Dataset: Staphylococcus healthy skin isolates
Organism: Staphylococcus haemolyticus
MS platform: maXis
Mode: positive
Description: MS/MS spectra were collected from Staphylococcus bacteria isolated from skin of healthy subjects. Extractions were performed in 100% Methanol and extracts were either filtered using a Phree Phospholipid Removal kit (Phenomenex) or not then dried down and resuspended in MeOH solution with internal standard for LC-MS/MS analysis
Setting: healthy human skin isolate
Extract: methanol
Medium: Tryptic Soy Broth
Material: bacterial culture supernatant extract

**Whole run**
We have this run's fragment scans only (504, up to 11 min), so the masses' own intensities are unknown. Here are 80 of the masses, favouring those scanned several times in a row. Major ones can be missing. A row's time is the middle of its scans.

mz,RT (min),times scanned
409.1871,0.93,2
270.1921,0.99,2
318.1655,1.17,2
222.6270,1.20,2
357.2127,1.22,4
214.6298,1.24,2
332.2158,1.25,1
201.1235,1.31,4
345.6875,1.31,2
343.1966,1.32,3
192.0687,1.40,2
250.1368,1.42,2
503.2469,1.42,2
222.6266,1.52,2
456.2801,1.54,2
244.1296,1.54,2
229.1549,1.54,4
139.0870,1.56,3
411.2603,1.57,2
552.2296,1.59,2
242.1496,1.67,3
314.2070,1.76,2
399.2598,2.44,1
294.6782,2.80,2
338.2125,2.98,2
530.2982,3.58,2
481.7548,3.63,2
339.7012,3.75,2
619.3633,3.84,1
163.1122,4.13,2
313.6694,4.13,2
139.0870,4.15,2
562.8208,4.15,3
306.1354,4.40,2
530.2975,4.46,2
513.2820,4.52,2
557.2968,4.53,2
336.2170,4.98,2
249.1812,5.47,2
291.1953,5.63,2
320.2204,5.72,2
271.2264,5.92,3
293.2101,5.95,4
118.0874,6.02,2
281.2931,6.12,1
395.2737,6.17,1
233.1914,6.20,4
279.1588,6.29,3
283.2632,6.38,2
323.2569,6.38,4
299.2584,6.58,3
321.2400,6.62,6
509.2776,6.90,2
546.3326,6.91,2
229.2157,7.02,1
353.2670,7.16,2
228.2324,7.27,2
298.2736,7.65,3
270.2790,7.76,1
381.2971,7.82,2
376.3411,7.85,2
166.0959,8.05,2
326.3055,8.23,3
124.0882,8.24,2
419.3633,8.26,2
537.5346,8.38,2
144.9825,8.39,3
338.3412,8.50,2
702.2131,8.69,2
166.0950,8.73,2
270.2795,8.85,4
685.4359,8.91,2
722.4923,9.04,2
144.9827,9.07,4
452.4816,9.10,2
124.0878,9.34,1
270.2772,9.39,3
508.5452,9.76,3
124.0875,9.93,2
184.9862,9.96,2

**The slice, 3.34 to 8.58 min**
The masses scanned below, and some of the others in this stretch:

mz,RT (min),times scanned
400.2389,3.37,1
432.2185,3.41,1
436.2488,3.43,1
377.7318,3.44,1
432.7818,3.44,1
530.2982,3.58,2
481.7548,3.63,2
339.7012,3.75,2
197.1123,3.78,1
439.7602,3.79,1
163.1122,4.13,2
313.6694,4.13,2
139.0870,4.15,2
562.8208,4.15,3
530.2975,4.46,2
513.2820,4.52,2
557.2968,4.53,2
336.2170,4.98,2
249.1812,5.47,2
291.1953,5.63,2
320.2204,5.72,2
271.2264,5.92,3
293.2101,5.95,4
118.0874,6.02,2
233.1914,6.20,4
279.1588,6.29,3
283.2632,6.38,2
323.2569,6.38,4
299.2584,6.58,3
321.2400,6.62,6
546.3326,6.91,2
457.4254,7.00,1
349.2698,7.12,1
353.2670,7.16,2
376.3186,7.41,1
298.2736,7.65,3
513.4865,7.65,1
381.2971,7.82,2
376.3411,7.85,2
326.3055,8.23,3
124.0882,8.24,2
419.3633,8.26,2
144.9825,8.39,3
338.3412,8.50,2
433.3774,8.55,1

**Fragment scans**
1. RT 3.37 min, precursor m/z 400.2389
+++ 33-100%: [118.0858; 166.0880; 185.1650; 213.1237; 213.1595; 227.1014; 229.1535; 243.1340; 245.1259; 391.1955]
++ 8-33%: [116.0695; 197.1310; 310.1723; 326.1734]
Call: Fragments with one fitting formula: 118.0858 C5H12NO2+, 116.0695 C5H10NO2+. Formula: undetermined. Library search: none.

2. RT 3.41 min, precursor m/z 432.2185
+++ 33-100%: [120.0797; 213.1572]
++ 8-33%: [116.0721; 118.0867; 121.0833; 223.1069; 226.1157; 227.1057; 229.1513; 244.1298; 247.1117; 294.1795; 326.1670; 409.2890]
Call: Fragments with one fitting formula: 118.0867 C5H12NO2+, 116.0721 C5H10NO2+. Formula: undetermined. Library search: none.

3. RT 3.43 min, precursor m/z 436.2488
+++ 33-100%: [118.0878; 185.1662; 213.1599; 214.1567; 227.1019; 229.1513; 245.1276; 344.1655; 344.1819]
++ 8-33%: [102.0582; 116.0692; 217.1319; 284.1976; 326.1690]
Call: Fragments with one fitting formula: 118.0878 C5H12NO2+, 116.0692 C5H10NO2+. Formula: undetermined. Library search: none.

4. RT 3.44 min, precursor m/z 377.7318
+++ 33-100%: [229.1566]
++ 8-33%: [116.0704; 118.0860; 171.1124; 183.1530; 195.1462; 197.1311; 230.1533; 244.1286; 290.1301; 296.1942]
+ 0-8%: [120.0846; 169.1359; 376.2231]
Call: Fragments with one fitting formula: 118.0860 C5H12NO2+, 116.0704 C5H10NO2+. Formula: undetermined. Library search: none.

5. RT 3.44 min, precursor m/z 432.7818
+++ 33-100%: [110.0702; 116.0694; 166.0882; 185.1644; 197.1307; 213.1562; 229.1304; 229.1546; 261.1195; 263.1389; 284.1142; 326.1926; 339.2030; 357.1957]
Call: Fragments with one fitting formula: 116.0694 C5H10NO2+. Formula: undetermined. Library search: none.

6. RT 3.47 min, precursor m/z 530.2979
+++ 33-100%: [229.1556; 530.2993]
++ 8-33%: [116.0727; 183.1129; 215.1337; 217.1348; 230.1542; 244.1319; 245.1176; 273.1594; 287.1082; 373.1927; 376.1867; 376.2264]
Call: [M+H]+ of C27H39N5O6; a weak lead is CCC(C)C(NC(=O)C1CCCN1C(=O)C(Cc1ccccc1)NC(=O)C1CCCN1C(=O)CN)C(=O)O or something close to it. A better scan would help confirm this. Confidence 0.51.
Peak formulas, by exact mass:
  183.1129 = C9H15N2O2+
  217.1348 = C13H17N2O+
  230.1542 = C15H20NO+
  244.1319 = C15H18NO2+
  245.1176 = C15H17O3+
  273.1594 = C16H21N2O2+
  287.1082 = C20H15O2+
  373.1927 = C24H25N2O2+
  530.2993 = C27H40N5O6+ (precursor)
Structure candidates for C27H39N5O6 [M+H]+, most likely first:
  CCC(C)C(NC(=O)C1CCCN1C(=O)C(Cc1ccccc1)NC(=O)C1CCCN1C(=O)CN)C(=O)O, p=36%
  CC(C)CC(NC(=O)C1CCCN1C(=O)C(Cc1ccccc1)NC(=O)C1CCCN1C(=O)CN)C(=O)O, p=11%
  other, p=53%

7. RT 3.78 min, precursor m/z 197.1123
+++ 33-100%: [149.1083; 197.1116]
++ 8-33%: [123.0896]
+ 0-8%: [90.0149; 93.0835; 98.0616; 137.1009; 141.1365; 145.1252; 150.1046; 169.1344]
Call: Losses from the precursor: CH4S to 149.1083. Formula: undetermined. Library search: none.

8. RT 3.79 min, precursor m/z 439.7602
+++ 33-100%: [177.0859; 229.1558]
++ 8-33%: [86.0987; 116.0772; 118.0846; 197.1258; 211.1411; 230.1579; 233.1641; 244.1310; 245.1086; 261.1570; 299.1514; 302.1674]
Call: Fragments with one fitting formula: 118.0846 C5H12NO2+. Formula: undetermined. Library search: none.

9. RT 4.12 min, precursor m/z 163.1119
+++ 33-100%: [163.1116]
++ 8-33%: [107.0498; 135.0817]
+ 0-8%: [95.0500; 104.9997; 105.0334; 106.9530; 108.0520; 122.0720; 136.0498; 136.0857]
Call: Composition C11H15O+; not identified further. Confidence 1.00.
Peak formulas, by exact mass:
  95.0500 = C6H7O+ (loss of C5H8)
  105.0334 = C7H5O+ (loss of C4H10)
  107.0498 = C7H7O+ (loss of C4H8)
  135.0817 = C9H11O+ (loss of C2H4)
  163.1116 = C11H15O+ (precursor)
Structure candidates for C11H16O2 [M+H-H2O]+, most likely first:
  1-(4-ethoxyphenyl)propan-1-ol, CCOc1ccc(C(O)CC)cc1, p=18%
  other, p=82%

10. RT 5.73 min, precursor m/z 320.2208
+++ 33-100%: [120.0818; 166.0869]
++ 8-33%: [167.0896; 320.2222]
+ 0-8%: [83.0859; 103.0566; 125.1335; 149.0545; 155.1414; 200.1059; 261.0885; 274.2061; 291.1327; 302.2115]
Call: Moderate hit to Phe-C10:0, CCCCCCCCCC(=O)NC(Cc1ccccc1)C(=O)O; C19H29NO3 as [M+H]+. The formula is firmer than the structure.
Peak formulas, by exact mass:
  120.0818 = C8H10N+
  155.1414 = C10H19O+ (loss of C9H11NO2)
  166.0869 = C9H12NO2+ (loss of C10H18O)
  302.2115 = C19H28NO2+ (loss of H2O)
  320.2222 = C19H30NO3+ (precursor)

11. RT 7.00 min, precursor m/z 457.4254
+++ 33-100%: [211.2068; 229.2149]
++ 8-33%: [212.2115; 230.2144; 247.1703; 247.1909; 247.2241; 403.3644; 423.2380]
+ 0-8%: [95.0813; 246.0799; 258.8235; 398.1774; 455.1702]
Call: Composition C28H57O4+; not identified further. Confidence 0.99.
Peak formulas, by exact mass:
  211.2068 = C14H27O+
  229.2149 = C14H29O2+
  247.1909 = C13H27O4+
  247.2241 = C14H31O3+

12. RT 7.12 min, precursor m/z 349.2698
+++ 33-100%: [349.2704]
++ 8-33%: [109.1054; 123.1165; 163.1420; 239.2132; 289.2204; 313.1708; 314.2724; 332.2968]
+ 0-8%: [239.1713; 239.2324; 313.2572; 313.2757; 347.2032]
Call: Fragments with one fitting formula: 163.1420 C7H19N2O2+. Formula: undetermined. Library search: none.

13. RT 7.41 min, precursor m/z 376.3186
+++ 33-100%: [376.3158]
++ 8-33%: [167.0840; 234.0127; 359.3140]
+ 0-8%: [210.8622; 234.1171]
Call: Composition C22H43NNaO2+; not identified further. Another ion of the same compound would help confirm this. Confidence 0.93.

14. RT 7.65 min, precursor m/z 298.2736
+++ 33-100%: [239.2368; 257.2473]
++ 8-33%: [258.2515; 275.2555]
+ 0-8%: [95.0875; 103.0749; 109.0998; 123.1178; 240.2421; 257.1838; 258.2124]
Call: Composition C18H36NO2+; not identified further. Confidence 0.95.
Peak formulas, by exact mass:
  103.0749 = C5H11O2+ (loss of C13H25N)
  109.0998 = C8H13+ (loss of C10H23NO2)
  123.1178 = C9H15+ (loss of C9H21NO2)
  239.2368 = C16H31O+ (loss of C2H5NO)
  257.2473 = C16H33O2+ (loss of C2H3N)

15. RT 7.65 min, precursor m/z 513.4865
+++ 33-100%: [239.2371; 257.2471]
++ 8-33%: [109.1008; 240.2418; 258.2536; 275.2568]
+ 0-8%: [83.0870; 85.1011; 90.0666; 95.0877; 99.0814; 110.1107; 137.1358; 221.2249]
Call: Composition C32H65O4+; not identified further. Confidence 0.96.
Peak formulas, by exact mass:
  83.0870 = C6H11+
  109.1008 = C8H13+
  239.2371 = C16H31O+
  257.2471 = C16H33O2+
  275.2568 = C16H35O3+

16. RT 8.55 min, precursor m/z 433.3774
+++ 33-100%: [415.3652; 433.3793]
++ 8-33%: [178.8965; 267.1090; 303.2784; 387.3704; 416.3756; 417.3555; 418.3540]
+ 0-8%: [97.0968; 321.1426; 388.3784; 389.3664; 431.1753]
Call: Losses from the precursor: H2O to 415.3652, CH2O2 to 387.3704. Ranked ion formulas (unconfirmed): C27H49N2O2+ 0.84; C25H54O3P+ 0.09. If right, neutral C27H48N2O2, [M+H]+. If C27H49N2O2+: assigned ions: 415.3652 C27H47N2O+, 387.3704 C26H47N2+, 303.2784 C20H35N2+. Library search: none.

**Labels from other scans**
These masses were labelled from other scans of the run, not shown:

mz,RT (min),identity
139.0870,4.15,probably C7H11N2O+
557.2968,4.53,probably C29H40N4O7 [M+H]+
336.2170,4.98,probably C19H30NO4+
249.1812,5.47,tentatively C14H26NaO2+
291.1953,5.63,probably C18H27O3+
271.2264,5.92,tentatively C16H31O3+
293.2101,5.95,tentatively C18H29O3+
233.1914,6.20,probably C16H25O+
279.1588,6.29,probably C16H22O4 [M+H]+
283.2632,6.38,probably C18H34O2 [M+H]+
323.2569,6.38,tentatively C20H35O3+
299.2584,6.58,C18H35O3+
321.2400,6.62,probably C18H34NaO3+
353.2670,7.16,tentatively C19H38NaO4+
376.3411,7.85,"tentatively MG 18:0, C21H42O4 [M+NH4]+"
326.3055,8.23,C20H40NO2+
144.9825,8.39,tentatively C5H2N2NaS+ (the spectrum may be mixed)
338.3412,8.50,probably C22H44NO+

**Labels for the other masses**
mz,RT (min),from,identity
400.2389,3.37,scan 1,not assigned
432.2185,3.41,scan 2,not assigned
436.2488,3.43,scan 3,not assigned
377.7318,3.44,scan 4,not assigned
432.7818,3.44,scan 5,not assigned
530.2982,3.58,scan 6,"tentatively CCC(C)C(NC(=O)C1CCCN1C(=O)C(Cc1ccccc1)NC(=O)C1CCCN1C(=O)CN)C(=O)O or an isomer, C27H39N5O6 [M+H]+"
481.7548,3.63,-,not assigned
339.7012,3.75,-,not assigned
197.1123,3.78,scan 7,not assigned
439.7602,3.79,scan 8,not assigned
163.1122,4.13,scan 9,C11H15O+
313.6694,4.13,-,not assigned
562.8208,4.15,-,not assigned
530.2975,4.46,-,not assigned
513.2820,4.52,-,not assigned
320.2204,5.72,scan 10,"tentatively Phe-C10:0 or an isomer, C19H29NO3 [M+H]+"
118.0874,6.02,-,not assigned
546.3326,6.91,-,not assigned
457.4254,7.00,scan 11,C28H57O4+
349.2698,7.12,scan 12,not assigned
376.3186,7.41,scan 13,probably C22H43NNaO2+
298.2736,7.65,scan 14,C18H36NO2+
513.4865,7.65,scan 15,C32H65O4+
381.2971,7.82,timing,probably [M+Na]+ of the molecule that gives 376.3411 (tentatively MG 18:0)
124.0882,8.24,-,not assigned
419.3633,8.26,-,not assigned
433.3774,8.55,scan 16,not assigned

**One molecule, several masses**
- At 7.85 min, 2 masses probably come from one molecule, tentatively MG 18:0 (C21H42O4): 376.3411 [M+NH4]+ and 381.2971 [M+Na]+.